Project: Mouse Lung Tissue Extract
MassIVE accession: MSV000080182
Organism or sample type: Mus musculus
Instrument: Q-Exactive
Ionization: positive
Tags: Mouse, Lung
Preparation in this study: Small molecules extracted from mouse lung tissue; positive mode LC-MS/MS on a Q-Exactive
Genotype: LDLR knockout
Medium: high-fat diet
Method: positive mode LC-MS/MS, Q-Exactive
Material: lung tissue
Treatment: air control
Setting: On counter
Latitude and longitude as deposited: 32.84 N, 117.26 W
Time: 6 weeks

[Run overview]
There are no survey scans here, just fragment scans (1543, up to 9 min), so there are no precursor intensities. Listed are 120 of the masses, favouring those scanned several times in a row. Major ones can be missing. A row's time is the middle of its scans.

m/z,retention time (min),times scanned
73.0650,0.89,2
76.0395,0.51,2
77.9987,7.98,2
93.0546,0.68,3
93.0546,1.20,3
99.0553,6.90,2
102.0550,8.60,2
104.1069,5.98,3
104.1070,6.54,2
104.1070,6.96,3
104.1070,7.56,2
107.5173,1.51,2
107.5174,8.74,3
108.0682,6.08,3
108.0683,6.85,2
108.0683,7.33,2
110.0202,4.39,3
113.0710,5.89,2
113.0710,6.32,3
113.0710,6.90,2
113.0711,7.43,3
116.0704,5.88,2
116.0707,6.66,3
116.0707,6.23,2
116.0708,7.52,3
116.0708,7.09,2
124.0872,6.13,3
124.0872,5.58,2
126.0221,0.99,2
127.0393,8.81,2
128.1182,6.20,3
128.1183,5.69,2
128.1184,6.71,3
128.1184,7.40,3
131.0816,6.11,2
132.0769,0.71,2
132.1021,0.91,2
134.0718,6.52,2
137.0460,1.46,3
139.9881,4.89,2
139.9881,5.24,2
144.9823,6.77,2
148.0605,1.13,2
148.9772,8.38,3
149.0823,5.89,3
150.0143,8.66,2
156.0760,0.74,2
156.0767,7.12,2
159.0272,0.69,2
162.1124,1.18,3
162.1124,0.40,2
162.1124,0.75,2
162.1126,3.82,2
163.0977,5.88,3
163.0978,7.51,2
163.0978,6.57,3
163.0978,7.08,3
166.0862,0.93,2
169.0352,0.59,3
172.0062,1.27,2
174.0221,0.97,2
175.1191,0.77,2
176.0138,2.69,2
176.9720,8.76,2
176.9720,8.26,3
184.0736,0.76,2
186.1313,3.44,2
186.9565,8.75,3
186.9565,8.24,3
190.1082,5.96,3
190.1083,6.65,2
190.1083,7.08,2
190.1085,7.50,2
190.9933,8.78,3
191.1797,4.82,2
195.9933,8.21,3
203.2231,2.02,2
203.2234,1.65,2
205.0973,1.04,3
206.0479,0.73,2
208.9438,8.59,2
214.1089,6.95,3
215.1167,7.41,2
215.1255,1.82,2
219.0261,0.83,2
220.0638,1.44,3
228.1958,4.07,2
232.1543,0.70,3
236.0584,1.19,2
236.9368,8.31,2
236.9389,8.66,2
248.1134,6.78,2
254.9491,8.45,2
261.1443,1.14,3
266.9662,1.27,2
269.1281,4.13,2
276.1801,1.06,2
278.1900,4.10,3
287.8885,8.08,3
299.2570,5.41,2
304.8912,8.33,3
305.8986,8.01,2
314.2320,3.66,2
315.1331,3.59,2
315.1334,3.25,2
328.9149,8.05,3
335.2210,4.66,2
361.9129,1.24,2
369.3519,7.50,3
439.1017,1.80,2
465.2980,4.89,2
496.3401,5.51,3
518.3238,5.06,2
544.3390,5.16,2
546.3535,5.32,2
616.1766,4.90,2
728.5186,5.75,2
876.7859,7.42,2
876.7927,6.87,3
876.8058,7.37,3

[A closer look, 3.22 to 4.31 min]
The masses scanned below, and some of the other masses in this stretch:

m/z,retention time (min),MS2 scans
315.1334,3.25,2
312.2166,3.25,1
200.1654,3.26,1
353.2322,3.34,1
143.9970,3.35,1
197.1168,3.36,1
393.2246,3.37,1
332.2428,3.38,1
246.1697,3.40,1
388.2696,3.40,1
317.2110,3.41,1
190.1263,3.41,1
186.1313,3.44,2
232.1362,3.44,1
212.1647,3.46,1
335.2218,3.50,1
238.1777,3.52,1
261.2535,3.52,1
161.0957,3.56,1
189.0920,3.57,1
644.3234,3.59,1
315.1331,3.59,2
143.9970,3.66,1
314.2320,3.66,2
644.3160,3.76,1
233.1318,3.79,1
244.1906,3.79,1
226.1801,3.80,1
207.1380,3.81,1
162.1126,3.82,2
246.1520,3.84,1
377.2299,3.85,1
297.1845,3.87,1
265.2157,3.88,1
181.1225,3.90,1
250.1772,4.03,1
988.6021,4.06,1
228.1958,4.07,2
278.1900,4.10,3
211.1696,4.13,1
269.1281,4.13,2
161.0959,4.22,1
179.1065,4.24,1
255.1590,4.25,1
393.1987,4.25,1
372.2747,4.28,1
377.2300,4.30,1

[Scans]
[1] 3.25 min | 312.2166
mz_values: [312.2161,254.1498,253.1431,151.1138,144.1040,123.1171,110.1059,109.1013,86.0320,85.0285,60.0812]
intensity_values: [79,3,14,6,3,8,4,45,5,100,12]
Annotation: CAR 10:2, C17H29NO4, [M+H]+; acylcarnitine by its class-specific fragments.
Assigned peaks: 60.0812 = C3H10N+; 85.0285 = C4H5O2+; 109.1013 = C8H13+; 123.1171 = C9H15+; 253.1431 = C14H21O4+; 312.2161 = precursor

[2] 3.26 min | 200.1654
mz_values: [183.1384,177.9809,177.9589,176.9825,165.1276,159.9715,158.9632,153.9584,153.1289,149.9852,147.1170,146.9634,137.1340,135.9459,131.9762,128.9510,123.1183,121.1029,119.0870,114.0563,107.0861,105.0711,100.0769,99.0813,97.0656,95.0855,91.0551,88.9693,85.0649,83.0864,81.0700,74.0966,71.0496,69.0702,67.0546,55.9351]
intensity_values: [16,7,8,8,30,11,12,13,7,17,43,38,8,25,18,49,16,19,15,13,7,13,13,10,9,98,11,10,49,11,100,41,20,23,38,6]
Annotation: Composition C11H22NO2+; not identified further. (p = 0.96).
Assigned peaks: 67.0546 = C5H7+; 69.0702 = C5H9+; 71.0496 = C4H7O+; 81.0700 = C6H9+; 83.0864 = C6H11+; 85.0649 = C5H9O+; 91.0551 = C7H7+; 95.0855 = C7H11+; 97.0656 = C6H9O+; 99.0813 = C6H11O+; 105.0711 = C8H9+; 107.0861 = C8H11+; 147.1170 = C11H15+; 165.1276 = C11H17O+; 183.1384 = C11H19O2+

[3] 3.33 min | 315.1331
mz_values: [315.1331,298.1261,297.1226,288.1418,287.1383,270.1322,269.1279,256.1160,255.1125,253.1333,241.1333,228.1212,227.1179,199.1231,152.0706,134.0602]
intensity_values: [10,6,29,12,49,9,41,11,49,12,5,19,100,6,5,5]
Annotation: C17H19N2O4+; most likely C17H18N2O4 as [M+H]+. No structure assigned. (p = 0.81).
Chance of each structure for C17H18N2O4 [M+H]+: C=CC1=C(C)C(=O)NC1=Cc1[nH]c(C=O)c(CCC(=O)O)c1C: 0.27; C=CC1=C(C)C(=Cc2[nH]c(C=O)c(CCC(=O)O)c2C)NC1=O: 0.06; not listed: 0.67
Assigned peaks: 134.0602 = C8H8NO+; 152.0706 = C8H10NO2+; 199.1231 = C13H15N2+; 227.1179 = C14H15N2O+; 241.1333 = C15H17N2O+; 253.1333 = C16H17N2O+; 255.1125 = C15H15N2O2+; 269.1279 = C16H17N2O2+; 287.1383 = C16H19N2O3+; 297.1226 = C17H17N2O3+; 315.1331 = precursor

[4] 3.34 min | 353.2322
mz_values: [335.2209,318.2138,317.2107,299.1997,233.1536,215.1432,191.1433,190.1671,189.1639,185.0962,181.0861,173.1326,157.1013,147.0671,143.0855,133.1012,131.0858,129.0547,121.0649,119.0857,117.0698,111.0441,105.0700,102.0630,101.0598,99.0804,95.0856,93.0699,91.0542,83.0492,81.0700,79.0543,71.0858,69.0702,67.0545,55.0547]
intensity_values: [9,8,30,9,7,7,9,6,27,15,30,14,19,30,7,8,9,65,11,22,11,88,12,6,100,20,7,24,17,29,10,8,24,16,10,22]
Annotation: Composition C20H33O5+; not identified further. (p = 1.00).
Assigned peaks: 55.0547 = C4H7+; 67.0545 = C5H7+; 69.0702 = C5H9+; 71.0858 = C5H11+; 79.0543 = C6H7+; 81.0700 = C6H9+; 83.0492 = C5H7O+; 91.0542 = C7H7+; 93.0699 = C7H9+; 95.0856 = C7H11+; 99.0804 = C6H11O+; 101.0598 = C5H9O2+; 105.0700 = C8H9+; 111.0441 = C6H7O2+; 117.0698 = C9H9+; 119.0857 = C9H11+; 121.0649 = C8H9O+; 129.0547 = C6H9O3+; 131.0858 = C10H11+; 133.1012 = C10H13+; 143.0855 = C11H11+; 157.1013 = C12H13+; 173.1326 = C13H17+; 181.0861 = C10H13O3+; 185.0962 = C13H13O+; 189.1639 = C14H21+; 191.1433 = C13H19O+; 233.1536 = C15H21O2+; 299.1997 = C20H27O2+; 317.2107 = C20H29O3+; 335.2209 = C20H31O4+

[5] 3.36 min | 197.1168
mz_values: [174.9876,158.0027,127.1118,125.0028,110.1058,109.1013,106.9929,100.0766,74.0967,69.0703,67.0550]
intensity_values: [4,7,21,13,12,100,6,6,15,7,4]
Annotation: Composition C11H17O3+; not identified further. (p = 0.94).
Assigned peaks: 67.0550 = C5H7+; 69.0703 = C5H9+; 109.1013 = C8H13+; 127.1118 = C8H15O+

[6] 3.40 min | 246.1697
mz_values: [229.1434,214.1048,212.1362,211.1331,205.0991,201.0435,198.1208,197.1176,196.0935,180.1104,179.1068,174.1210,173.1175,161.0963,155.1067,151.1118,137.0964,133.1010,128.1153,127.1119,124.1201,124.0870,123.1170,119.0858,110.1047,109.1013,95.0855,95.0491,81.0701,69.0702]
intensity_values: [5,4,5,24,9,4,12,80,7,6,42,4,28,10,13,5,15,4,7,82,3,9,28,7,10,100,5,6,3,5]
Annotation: C12H24NO4+; most likely C12H20O4 as [M+NH4]+. No structure assigned. (p = 0.98).
Assigned peaks: 69.0702 = C5H9+; 95.0491 = C6H7O+; 95.0855 = C7H11+; 109.1013 = C8H13+; 119.0858 = C9H11+; 123.1170 = C9H15+; 127.1119 = C8H15O+; 133.1010 = C10H13+; 137.0964 = C9H13O+; 151.1118 = C10H15O+; 155.1067 = C9H15O2+; 161.0963 = C11H13O+; 173.1175 = C9H17O3+; 179.1068 = C11H15O2+; 197.1176 = C11H17O3+; 211.1331 = C12H19O3+; 229.1434 = C12H21O4+

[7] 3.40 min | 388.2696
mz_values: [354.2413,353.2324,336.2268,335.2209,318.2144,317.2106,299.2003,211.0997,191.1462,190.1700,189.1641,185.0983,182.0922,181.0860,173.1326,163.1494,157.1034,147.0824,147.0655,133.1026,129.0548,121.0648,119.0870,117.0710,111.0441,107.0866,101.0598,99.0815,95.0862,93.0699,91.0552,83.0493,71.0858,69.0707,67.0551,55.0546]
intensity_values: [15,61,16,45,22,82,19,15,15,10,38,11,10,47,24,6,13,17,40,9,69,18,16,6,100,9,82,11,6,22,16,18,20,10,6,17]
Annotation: Tentatively 6-keto-PGF1a, CCCCCC(O)C=CC1C(O)CC(O)C1CC(=O)CCCCC(=O)O (C20H34O6, [M+NH4]+). (p = 0.60). Class: Fatty Acyls.
Chance of each structure for C20H34O6 [M+NH4]+: 6-keto-PGF1a, CCCCCC(O)C=CC1C(O)CC(O)C1CC(=O)CCCCC(=O)O: 0.60; CCCCCC(O)C=CC1C(O)CC2OC(C(O)CCCC(=O)O)CC21: 0.05; CCCCCC=CCC(O)C=CC(O)C1CC(O)C(CCCC(=O)O)O1: 0.04; not listed: 0.31
Assigned peaks: 55.0546 = C4H7+; 67.0551 = C5H7+; 69.0707 = C5H9+; 71.0858 = C5H11+; 83.0493 = C5H7O+; 91.0552 = C7H7+; 93.0699 = C7H9+; 95.0862 = C7H11+; 99.0815 = C6H11O+; 101.0598 = C5H9O2+; 107.0866 = C8H11+; 111.0441 = C6H7O2+; 117.0710 = C9H9+; 121.0648 = C8H9O+; 129.0548 = C6H9O3+; 147.0655 = C6H11O4+; 163.1494 = C12H19+; 173.1326 = C13H17+; 181.0860 = C10H13O3+; 189.1641 = C14H21+; 299.2003 = C20H27O2+; 317.2106 = C20H29O3+; 335.2209 = C20H31O4+; 353.2324 = C20H33O5+; 354.2413 = C20H34O5+•

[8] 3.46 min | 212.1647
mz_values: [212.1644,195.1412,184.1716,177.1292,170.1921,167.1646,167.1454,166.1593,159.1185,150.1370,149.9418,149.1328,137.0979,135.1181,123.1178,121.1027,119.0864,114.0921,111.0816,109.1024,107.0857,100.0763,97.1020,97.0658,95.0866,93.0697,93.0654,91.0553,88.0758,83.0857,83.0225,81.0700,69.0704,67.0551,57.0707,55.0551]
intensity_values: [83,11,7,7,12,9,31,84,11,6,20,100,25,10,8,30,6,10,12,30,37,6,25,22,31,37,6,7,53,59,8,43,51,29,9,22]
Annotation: Level 3: related to the [M+H-H2O]+ ion of Dodecanedioic acid, O=C(O)CCCCCCCCCCC(=O)O, with +HN -O (-0.9840 Da). Ion formula C12H22NO2+. The scaffold is a hypothesis.
Assigned peaks: 55.0551 = C4H7+; 57.0707 = C4H9+; 67.0551 = C5H7+; 69.0704 = C5H9+; 81.0700 = C6H9+; 83.0857 = C6H11+; 88.0758 = C4H10NO+; 91.0553 = C7H7+; 93.0697 = C7H9+; 95.0866 = C7H11+; 97.0658 = C6H9O+; 97.1020 = C7H13+; 107.0857 = C8H11+; 109.1024 = C8H13+; 111.0816 = C7H11O+; 114.0921 = C6H12NO+; 123.1178 = C9H15+; 149.1328 = C11H17+; 166.1593 = C11H20N+; 212.1644 = precursor

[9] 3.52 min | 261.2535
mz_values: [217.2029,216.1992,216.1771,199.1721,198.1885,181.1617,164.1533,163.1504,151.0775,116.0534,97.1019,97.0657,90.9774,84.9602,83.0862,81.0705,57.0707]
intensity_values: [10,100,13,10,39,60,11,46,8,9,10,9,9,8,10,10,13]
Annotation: By mass alone: 57.0707 C4H9+.

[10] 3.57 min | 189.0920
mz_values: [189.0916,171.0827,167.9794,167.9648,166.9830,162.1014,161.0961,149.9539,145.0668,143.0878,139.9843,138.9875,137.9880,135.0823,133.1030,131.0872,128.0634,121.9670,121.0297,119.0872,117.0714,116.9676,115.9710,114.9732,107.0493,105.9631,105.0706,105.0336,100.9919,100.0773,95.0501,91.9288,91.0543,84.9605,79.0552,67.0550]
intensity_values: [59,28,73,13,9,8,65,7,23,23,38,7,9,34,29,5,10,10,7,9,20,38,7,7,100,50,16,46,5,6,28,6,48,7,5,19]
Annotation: Tentative composition C12H13O2+. This ion alone may not settle the call.

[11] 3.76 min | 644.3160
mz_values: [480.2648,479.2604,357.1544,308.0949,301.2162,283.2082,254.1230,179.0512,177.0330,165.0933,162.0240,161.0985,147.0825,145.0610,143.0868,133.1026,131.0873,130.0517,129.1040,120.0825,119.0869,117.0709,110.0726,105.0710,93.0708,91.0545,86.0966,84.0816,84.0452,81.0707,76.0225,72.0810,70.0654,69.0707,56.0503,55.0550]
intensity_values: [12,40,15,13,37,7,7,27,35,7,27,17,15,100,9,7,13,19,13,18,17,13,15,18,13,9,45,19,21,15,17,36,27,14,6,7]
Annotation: C30H50N3O10S+; most likely C30H49N3O10S as [M+H]+. No structure assigned. (p = 0.88).
Chance of each structure for C30H49N3O10S [M+H]+: CCCCCC=CCC(O)C(C=CC(O)CC=CCCCC(=O)O)SCC(NC(=O)CCC(N)C(=O)O)C(=O)NCC(=O)O: 0.42; hepoxilin A3-C (14R), CCCCCC(O)C(C=CC(O)CC=CCC=CCCCC(=O)O)SCC(NC(=O)CCC(N)C(=O)O)C(=O)NCC(=O)O: 0.04; S-(Prostaglanding A1)-glutathione, CCCCCC(O)C=CC1C(SCC(NC(=O)CCC(N)C(=O)O)C(=O)NCC(=O)O)CC(=O)C1CCCCCCC(=O)O: 0.04; 11,12-dihydro-(12R)-hydroxyleukotriene C4, CCCCCC=CCC(O)CC=CC=CC(SCC(NC(=O)CCC(N)C(=O)O)C(=O)NCC(=O)O)C(O)CCCC(=O)O: 0.04; not listed: 0.46
Assigned peaks: 55.0550 = C4H7+; 56.0503 = C3H6N+; 69.0707 = C5H9+; 70.0654 = C4H8N+; 72.0810 = C4H10N+; 76.0225 = C2H6NS+; 81.0707 = C6H9+; 84.0452 = C4H6NO+; 84.0816 = C5H10N+; 86.0966 = C5H12N+; 91.0545 = C7H7+; 93.0708 = C7H9+; 105.0710 = C8H9+; 117.0709 = C9H9+; 130.0517 = C8H6N2+•; 143.0868 = C11H11+; 145.0610 = C5H9N2O3+; 162.0240 = C8H6N2S+•; 179.0512 = C8H9N3S+•; 254.1230 = C9H20NO7+; 283.2082 = C17H31OS+; 301.2162 = C20H29O2+; 308.0949 = C15H18NO4S+; 357.1544 = C17H25O8+

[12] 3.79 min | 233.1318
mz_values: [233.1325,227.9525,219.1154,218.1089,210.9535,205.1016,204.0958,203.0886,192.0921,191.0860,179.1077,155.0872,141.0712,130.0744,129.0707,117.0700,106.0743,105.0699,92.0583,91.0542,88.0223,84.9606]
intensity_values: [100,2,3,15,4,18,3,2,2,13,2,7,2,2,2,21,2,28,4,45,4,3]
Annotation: Composition C18H17+; not identified further. (p = 1.00).
Chance of each structure: C=CC=C1c2ccccc2CCc2ccccc21 as [M+H]+: 0.11; OCCC=C1c2ccccc2CCc2ccccc21 as [M+H-H2O]+: 0.03; not listed: 0.86
Assigned peaks: 91.0542 = C7H7+; 105.0699 = C8H9+; 117.0700 = C9H9+; 129.0707 = C10H9+; 191.0860 = C15H11+; 205.1016 = C16H13+; 218.1089 = C17H14+•; 233.1325 = precursor

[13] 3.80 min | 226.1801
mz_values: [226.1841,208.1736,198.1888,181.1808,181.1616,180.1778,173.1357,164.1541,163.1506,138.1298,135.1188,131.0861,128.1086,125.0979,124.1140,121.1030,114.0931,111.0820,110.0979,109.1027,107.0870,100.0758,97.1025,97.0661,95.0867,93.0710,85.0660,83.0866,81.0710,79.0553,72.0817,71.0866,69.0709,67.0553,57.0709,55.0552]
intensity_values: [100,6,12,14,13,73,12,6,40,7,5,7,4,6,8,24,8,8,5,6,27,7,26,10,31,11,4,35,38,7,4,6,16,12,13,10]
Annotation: By mass alone: 95.0867 C7H11+, 93.0710 C7H9+, 85.0660 C5H9O+, 83.0866 C6H11+, 81.0710 C6H9+, 79.0553 C6H7+, 72.0817 C4H10N+, 71.0866 C5H11+, 69.0709 C5H9+, 67.0553 C5H7+, 57.0709 C4H9+, 55.0552 C4H7+.

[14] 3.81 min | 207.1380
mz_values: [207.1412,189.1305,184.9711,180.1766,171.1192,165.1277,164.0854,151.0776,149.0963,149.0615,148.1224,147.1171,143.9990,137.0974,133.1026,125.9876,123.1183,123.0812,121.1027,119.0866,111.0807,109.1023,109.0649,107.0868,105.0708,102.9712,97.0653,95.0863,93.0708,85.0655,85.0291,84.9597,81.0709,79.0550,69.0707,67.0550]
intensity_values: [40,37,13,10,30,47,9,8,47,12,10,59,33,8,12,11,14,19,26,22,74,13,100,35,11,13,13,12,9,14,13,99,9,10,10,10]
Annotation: Composition C13H19O2+; not identified further. (p = 1.00).
Chance of each structure for C13H18O2 [M+H]+: 4-Oxo-b-ionone, CC(=O)C=CC1=C(C)C(=O)CCC1(C)C: 0.06; CC1=CCC2(O1)C(C)=CC(=O)CC2(C)C: 0.04; 3,5,5-trimethyl-4-[(E)-3-oxobut-1-enyl]cyclohex-3-en-1-one, CC(=O)C=CC1=C(C)CC(=O)CC1(C)C: 0.04; not listed: 0.86
Assigned peaks: 67.0550 = C5H7+; 69.0707 = C5H9+; 79.0550 = C6H7+; 81.0709 = C6H9+; 85.0291 = C4H5O2+; 85.0655 = C5H9O+; 93.0708 = C7H9+; 95.0863 = C7H11+; 97.0653 = C6H9O+; 105.0708 = C8H9+; 109.0649 = C7H9O+; 109.1023 = C8H13+; 111.0807 = C7H11O+; 119.0866 = C9H11+; 123.0812 = C8H11O+; 147.1171 = C11H15+; 149.0963 = C10H13O+; 165.1277 = C11H17O+

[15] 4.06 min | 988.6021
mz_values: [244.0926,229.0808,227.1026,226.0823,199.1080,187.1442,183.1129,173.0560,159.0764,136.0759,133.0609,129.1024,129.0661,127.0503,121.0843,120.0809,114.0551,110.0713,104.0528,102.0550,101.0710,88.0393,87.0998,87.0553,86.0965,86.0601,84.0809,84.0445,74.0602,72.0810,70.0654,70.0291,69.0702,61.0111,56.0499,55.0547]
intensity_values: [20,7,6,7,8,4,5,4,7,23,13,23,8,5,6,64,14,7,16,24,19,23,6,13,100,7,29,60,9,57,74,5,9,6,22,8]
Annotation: By mass alone: 159.0764 C6H11N2O3+, 120.0809 C8H10N+, 114.0551 C5H8NO2+, 102.0550 C4H8NO2+, 101.0710 C4H9N2O+, 88.0393 C3H6NO2+, 87.0553 C3H7N2O+, 86.0965 C5H12N+, 86.0601 C4H8NO+, 84.0809 C5H10N+, 84.0445 C4H6NO+, 74.0602 C3H8NO+, 72.0810 C4H10N+, 70.0654 C4H8N+, 70.0291 C3H4NO+, 69.0702 C5H9+, 56.0499 C3H6N+, 55.0547 C4H7+. Often a marker: 120.0809 (phenylalanine immonium), 86.0965 (leucine or isoleucine immonium), 84.0809 (lysine or pipecolate immonium); isomers are possible.

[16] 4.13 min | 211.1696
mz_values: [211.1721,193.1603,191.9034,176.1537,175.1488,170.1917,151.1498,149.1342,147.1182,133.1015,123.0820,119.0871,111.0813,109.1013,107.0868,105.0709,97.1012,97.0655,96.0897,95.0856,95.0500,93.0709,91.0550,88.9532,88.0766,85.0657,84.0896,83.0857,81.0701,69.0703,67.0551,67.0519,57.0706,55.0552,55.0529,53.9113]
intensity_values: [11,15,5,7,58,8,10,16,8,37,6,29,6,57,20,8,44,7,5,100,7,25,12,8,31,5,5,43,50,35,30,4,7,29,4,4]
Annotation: Composition C13H23O2+; not identified further. (p = 1.00).
Assigned peaks: 55.0552 = C4H7+; 57.0706 = C4H9+; 67.0551 = C5H7+; 69.0703 = C5H9+; 81.0701 = C6H9+; 83.0857 = C6H11+; 85.0657 = C5H9O+; 91.0550 = C7H7+; 93.0709 = C7H9+; 95.0500 = C6H7O+; 95.0856 = C7H11+; 97.0655 = C6H9O+; 97.1012 = C7H13+; 105.0709 = C8H9+; 109.1013 = C8H13+; 111.0813 = C7H11O+; 133.1015 = C10H13+; 175.1488 = C13H19+

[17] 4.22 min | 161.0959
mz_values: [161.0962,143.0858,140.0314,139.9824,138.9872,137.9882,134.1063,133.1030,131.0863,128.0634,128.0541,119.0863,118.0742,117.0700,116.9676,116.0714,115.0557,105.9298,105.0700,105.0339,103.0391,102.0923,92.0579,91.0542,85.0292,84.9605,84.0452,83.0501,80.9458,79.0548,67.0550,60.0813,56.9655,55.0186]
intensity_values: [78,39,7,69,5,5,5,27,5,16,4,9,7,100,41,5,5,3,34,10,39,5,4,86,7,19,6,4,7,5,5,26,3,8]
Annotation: Composition C11H13O+; not identified further. (p = 1.00).
Assigned peaks: 55.0186 = C3H3O+; 67.0550 = C5H7+; 79.0548 = C6H7+; 91.0542 = C7H7+; 105.0339 = C7H5O+; 105.0700 = C8H9+; 117.0700 = C9H9+; 119.0863 = C9H11+; 131.0863 = C10H11+; 143.0858 = C11H11+; 161.0962 = precursor

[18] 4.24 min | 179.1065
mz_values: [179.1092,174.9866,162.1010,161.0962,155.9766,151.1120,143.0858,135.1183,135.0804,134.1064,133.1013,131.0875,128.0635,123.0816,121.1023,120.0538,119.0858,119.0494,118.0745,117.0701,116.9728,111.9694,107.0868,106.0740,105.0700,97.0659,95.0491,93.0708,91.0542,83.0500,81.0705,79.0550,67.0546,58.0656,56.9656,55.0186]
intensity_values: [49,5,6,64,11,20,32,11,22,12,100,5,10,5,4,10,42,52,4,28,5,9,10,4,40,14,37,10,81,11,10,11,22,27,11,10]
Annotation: Composition C11H15O2+; not identified further. (p = 1.00).
Assigned peaks: 55.0186 = C3H3O+; 67.0546 = C5H7+; 79.0550 = C6H7+; 81.0705 = C6H9+; 83.0500 = C5H7O+; 91.0542 = C7H7+; 93.0708 = C7H9+; 95.0491 = C6H7O+; 97.0659 = C6H9O+; 105.0700 = C8H9+; 117.0701 = C9H9+; 119.0494 = C8H7O+; 119.0858 = C9H11+; 121.1023 = C9H13+; 123.0816 = C8H11O+; 133.1013 = C10H13+; 135.0804 = C9H11O+; 143.0858 = C11H11+; 151.1120 = C10H15O+; 161.0962 = C11H13O+

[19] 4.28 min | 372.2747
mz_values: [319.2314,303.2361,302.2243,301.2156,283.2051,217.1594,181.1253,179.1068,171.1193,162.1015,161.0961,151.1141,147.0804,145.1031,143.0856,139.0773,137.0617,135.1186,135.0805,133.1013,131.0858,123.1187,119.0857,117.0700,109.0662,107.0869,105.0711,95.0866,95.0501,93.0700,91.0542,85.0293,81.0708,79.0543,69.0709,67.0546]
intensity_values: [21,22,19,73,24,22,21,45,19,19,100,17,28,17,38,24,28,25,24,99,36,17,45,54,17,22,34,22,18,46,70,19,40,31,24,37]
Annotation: C20H38NO5+; most likely C20H34O5 as [M+NH4]+. No structure assigned. (p = 0.96).
Assigned peaks: 67.0546 = C5H7+; 69.0709 = C5H9+; 79.0543 = C6H7+; 81.0708 = C6H9+; 85.0293 = C4H5O2+; 91.0542 = C7H7+; 93.0700 = C7H9+; 95.0501 = C6H7O+; 95.0866 = C7H11+; 117.0700 = C9H9+; 119.0857 = C9H11+; 131.0858 = C10H11+; 133.1013 = C10H13+; 135.0805 = C9H11O+; 143.0856 = C11H11+; 147.0804 = C10H11O+; 161.0961 = C11H13O+; 179.1068 = C11H15O2+; 283.2051 = C20H27O+; 301.2156 = C20H29O2+; 302.2243 = C20H30O2+•

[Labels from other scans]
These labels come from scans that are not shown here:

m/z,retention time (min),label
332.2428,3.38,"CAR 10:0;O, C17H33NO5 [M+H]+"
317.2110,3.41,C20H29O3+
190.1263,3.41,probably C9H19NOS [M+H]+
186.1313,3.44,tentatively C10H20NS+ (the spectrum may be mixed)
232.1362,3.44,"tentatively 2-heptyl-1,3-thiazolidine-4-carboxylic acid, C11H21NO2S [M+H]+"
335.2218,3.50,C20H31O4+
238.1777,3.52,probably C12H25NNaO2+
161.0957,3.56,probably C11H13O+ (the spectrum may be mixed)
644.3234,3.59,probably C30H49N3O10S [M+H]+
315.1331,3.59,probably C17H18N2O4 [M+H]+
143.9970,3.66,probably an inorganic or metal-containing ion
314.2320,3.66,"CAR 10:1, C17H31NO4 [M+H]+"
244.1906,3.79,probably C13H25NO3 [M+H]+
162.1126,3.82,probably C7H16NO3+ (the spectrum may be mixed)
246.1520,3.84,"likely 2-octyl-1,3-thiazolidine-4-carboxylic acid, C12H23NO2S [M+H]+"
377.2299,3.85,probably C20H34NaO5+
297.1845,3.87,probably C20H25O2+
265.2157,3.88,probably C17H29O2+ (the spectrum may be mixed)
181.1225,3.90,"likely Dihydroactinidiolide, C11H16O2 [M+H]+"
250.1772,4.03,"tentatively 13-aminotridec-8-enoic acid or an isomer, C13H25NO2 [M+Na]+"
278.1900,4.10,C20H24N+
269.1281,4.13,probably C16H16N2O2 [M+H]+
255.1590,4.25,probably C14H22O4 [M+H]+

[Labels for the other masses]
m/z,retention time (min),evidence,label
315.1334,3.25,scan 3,probably C17H18N2O4 [M+H]+
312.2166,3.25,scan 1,"CAR 10:2, C17H29NO4 [M+H]+"
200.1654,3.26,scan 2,C11H22NO2+
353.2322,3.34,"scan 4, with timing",probably [M+H-H2O]+ of the molecule that gives 388.2696 (tentatively 6-keto-PGF1a)
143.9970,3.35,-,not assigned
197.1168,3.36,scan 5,C11H17O3+
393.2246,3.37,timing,probably [M+Na]+ of the molecule that gives 388.2696 (tentatively 6-keto-PGF1a)
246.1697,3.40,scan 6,probably C12H20O4 [M+NH4]+
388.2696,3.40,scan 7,"tentatively 6-keto-PGF1a, C20H34O6 [M+NH4]+"
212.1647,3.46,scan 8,C12H22NO2+
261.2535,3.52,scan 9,not assigned
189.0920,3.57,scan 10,tentatively C12H13O2+
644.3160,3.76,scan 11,probably C30H49N3O10S [M+H]+
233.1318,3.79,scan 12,C18H17+
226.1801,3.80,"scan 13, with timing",probably [M+H-H2O]+ of the molecule that gives 244.1906 (C13H25NO3)
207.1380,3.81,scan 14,C13H19O2+
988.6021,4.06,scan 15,not assigned
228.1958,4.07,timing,probably [M+H]+ of the molecule that gives 250.1772 (tentatively 13-aminotridec-8-enoic acid or an isomer)
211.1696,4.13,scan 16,C13H23O2+
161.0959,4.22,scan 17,C11H13O+
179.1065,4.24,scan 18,C11H15O2+
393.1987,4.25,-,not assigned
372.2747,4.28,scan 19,probably C20H34O5 [M+NH4]+
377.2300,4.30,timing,probably [M+Na]+ of the molecule that gives 372.2747 (C20H34O5)

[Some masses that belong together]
- At 3.40 min, 3 masses probably come from one molecule, tentatively 6-keto-PGF1a (C20H34O6): 388.2696 [M+NH4]+, 393.2246 [M+Na]+ and 353.2322 [M+H-H2O]+.
- At 3.79 min, 2 masses probably come from one molecule, C13H25NO3: 244.1906 [M+H]+ and 226.1801 [M+H-H2O]+.
- At 4.03 min, 2 masses probably come from one molecule, tentatively 13-aminotridec-8-enoic acid or an isomer (C13H25NO2): 250.1772 [M+Na]+ and 228.1958 [M+H]+.
- At 4.28 min, 2 masses probably come from one molecule, C20H34O5: 372.2747 [M+NH4]+ and 377.2300 [M+Na]+.